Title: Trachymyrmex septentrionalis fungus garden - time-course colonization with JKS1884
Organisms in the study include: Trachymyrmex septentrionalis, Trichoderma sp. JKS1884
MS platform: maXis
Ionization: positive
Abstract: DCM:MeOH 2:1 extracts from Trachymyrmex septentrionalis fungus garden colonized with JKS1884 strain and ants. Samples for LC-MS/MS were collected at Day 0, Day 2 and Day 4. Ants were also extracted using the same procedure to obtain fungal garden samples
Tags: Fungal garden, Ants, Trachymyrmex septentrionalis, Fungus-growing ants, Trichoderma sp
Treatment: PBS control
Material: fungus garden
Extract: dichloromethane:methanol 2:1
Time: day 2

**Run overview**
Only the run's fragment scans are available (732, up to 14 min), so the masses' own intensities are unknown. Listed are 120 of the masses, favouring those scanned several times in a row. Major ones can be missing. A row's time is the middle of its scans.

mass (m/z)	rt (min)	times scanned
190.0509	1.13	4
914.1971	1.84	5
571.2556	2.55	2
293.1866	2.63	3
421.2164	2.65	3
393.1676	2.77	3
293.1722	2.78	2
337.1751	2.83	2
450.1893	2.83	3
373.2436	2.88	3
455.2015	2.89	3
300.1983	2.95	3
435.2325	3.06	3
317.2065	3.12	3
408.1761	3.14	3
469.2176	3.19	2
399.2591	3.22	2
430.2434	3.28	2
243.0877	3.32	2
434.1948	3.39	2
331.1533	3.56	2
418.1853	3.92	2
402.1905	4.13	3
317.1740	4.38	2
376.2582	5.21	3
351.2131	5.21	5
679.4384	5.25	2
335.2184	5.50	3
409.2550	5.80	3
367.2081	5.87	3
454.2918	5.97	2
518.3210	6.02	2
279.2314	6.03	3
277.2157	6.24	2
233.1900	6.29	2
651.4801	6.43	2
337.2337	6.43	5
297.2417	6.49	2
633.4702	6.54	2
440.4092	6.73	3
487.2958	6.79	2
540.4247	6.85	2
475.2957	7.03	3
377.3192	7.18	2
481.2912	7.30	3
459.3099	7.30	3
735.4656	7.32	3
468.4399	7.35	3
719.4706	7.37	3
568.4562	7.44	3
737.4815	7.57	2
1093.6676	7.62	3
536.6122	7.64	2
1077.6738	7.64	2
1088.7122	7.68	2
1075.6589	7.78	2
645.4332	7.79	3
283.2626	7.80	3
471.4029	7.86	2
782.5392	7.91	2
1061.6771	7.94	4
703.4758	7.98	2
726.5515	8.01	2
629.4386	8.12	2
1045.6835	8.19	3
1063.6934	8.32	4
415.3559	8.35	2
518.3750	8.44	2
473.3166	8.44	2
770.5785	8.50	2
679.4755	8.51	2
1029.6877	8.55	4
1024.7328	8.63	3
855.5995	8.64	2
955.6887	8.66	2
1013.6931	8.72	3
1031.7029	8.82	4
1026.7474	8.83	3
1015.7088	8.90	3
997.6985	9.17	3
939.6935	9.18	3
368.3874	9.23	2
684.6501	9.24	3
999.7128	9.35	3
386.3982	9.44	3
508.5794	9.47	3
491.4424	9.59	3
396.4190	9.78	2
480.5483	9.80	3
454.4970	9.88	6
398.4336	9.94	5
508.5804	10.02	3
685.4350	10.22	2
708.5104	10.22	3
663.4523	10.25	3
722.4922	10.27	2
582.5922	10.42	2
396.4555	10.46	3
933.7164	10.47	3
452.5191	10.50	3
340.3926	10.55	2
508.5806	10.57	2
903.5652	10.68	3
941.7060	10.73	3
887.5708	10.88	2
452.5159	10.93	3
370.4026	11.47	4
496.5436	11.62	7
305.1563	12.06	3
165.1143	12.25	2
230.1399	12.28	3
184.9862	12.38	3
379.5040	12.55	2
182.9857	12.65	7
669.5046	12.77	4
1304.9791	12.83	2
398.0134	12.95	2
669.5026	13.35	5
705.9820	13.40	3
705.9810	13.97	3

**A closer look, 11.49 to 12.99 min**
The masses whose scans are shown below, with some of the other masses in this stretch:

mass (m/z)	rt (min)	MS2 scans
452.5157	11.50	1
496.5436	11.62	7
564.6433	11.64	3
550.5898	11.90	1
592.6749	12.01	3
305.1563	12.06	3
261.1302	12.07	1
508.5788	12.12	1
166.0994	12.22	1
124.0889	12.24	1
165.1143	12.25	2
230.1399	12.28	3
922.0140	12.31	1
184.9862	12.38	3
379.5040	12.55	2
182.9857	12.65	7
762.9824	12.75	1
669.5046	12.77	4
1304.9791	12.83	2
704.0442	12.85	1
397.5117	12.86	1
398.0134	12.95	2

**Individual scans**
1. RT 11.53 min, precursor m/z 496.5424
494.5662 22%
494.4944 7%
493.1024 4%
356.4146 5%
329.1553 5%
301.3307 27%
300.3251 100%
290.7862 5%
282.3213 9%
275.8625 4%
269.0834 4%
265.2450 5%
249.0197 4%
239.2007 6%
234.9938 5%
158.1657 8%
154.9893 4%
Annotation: Ion formula probably C33H70NO+. A better scan would help confirm this.

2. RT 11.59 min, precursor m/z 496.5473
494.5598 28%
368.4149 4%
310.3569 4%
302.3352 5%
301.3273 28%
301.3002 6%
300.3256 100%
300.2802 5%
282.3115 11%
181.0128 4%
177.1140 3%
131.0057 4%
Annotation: Ion formula probably C33H70NO+. A better scan would help confirm this.

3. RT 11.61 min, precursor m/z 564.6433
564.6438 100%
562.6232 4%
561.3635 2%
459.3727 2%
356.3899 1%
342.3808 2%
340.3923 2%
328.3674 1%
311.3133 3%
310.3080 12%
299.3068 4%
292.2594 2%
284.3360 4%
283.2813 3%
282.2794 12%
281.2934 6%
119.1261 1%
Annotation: Ion formula probably C39H82N+. A better scan would help confirm this.

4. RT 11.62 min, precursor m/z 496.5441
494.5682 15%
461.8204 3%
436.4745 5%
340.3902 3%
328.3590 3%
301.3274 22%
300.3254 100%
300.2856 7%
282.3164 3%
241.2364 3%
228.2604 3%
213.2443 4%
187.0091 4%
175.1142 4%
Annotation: Composition C33H70NO+; not identified further. A better scan would help confirm this.

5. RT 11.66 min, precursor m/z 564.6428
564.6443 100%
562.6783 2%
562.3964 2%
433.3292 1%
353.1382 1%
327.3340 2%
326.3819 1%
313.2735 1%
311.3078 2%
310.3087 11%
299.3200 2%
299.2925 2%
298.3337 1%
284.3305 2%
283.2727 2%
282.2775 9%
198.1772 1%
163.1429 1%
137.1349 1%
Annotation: Ion formula probably C39H82N+.

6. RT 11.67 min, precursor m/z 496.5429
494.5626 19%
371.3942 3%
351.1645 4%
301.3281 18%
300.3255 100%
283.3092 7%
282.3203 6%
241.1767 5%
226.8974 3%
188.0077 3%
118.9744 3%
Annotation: Ion formula probably C33H70NO+. A better scan would help confirm this.

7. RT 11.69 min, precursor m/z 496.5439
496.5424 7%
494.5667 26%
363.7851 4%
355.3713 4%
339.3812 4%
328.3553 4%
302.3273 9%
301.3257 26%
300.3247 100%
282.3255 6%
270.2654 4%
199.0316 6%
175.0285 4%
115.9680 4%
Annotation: Ion formula probably C33H70NO+. A better scan would help confirm this.

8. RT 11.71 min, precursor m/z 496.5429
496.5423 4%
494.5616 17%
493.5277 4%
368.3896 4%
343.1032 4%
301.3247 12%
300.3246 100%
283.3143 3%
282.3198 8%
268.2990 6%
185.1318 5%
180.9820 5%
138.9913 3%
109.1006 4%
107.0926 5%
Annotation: Ion formula probably C33H70NO+. A better scan would help confirm this.

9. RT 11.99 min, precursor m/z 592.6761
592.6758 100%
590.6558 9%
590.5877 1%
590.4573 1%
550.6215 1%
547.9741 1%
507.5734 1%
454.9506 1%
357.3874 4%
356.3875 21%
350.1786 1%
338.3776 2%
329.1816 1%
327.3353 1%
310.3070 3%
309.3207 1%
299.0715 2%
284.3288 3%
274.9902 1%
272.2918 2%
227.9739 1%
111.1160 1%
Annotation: Composition C41H86N+; not identified further. A better scan would help confirm this.

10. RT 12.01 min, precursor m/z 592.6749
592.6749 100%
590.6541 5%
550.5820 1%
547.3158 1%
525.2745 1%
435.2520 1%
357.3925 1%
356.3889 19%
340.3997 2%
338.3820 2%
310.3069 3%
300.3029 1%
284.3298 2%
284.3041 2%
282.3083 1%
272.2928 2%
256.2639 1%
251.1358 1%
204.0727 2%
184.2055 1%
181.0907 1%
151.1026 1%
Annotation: Composition C41H86N+; not identified further. A better scan would help confirm this.

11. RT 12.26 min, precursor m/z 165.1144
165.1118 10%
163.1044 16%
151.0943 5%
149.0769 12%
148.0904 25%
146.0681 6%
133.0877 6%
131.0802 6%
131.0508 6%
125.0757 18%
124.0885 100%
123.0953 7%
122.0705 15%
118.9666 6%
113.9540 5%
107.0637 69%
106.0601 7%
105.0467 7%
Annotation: Ion formula probably C8H13N4+. A better scan would help confirm this.

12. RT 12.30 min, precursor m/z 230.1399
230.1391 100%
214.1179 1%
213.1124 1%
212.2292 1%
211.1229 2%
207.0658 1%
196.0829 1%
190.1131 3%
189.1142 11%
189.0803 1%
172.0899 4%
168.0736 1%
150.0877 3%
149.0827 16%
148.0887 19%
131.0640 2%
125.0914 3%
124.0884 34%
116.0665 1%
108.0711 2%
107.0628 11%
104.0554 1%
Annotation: No annotation.

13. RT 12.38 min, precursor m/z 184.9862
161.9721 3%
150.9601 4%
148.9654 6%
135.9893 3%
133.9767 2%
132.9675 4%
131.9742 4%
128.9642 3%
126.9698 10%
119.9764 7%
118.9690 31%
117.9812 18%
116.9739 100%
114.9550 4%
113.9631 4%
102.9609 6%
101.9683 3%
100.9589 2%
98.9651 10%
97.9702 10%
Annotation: Likely inorganic or metal-containing ion.

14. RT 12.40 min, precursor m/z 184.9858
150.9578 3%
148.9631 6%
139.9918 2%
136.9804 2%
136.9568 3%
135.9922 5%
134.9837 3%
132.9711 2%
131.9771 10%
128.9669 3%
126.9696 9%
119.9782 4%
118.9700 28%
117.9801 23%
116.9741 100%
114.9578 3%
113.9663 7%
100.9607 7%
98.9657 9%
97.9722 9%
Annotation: Likely inorganic or metal-containing ion.

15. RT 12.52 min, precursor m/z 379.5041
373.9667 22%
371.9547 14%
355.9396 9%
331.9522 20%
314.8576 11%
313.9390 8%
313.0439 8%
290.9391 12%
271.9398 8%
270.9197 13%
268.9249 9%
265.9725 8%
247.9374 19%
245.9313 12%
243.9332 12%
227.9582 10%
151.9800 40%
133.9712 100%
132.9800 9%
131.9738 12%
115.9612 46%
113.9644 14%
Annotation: Likely inorganic or metal-containing ion. A better scan would help confirm this.

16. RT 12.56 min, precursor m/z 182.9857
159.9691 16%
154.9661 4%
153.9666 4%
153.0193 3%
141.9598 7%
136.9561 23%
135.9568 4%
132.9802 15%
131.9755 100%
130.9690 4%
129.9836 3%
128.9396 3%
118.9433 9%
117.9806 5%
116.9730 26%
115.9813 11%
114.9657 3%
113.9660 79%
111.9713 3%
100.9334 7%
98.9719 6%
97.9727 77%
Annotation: Likely inorganic or metal-containing ion.

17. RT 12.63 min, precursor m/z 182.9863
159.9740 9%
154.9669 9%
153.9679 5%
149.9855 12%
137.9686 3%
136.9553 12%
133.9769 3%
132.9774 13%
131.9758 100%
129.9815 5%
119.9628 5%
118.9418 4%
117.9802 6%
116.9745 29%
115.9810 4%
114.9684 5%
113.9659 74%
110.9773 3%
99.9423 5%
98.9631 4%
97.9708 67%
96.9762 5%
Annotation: Likely inorganic or metal-containing ion.

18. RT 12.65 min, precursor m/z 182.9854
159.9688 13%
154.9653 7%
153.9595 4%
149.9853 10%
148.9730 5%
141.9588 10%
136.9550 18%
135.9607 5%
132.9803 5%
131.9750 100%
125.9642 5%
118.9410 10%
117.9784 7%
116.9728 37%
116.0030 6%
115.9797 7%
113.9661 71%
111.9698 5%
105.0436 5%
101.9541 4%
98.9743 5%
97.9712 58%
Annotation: Likely inorganic or metal-containing ion.

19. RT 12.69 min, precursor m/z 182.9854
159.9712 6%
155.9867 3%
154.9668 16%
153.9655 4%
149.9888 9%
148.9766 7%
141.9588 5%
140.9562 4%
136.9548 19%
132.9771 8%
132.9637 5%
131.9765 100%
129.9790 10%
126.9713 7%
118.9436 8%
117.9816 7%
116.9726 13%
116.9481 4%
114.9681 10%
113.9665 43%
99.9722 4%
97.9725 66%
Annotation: Likely inorganic or metal-containing ion.

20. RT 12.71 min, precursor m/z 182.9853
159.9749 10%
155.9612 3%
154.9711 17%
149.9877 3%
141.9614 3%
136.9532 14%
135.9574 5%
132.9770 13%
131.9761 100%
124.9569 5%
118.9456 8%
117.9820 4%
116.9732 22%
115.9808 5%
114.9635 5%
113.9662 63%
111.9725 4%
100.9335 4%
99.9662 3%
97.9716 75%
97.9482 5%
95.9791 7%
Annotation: Likely inorganic or metal-containing ion.

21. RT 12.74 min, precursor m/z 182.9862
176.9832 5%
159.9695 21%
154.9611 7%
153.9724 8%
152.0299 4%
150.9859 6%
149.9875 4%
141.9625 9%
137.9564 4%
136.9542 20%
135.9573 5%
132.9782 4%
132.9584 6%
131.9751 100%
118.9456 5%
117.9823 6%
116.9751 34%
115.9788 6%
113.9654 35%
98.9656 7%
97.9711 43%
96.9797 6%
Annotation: Likely inorganic or metal-containing ion.

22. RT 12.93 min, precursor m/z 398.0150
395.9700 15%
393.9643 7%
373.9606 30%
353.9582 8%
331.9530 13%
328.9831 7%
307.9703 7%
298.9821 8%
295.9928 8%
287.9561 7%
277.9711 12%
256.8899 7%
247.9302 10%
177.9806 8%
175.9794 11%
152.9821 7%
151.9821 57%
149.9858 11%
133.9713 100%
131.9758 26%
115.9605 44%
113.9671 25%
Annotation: Likely inorganic or metal-containing ion.

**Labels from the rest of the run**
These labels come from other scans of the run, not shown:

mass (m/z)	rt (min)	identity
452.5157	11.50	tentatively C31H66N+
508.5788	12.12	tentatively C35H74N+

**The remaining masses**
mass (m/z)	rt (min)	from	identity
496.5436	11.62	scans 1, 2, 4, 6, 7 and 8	tentatively C33H70NO+
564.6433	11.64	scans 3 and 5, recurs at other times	tentatively C39H82N+ (perhaps background, or a peak's tail)
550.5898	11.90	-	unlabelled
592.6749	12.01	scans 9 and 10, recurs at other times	probably C41H86N+ (perhaps background, or a peak's tail)
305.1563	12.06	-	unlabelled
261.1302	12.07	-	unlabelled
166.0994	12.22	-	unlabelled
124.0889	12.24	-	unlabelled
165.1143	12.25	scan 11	tentatively C8H13N4+
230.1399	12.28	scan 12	unlabelled
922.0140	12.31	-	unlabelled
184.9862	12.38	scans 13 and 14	probably an inorganic or metal-containing ion
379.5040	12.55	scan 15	probably an inorganic or metal-containing ion
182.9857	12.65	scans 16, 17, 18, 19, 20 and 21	probably an inorganic or metal-containing ion
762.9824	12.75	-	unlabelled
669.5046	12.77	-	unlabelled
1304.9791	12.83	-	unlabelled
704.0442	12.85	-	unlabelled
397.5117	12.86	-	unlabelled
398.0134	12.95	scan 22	probably an inorganic or metal-containing ion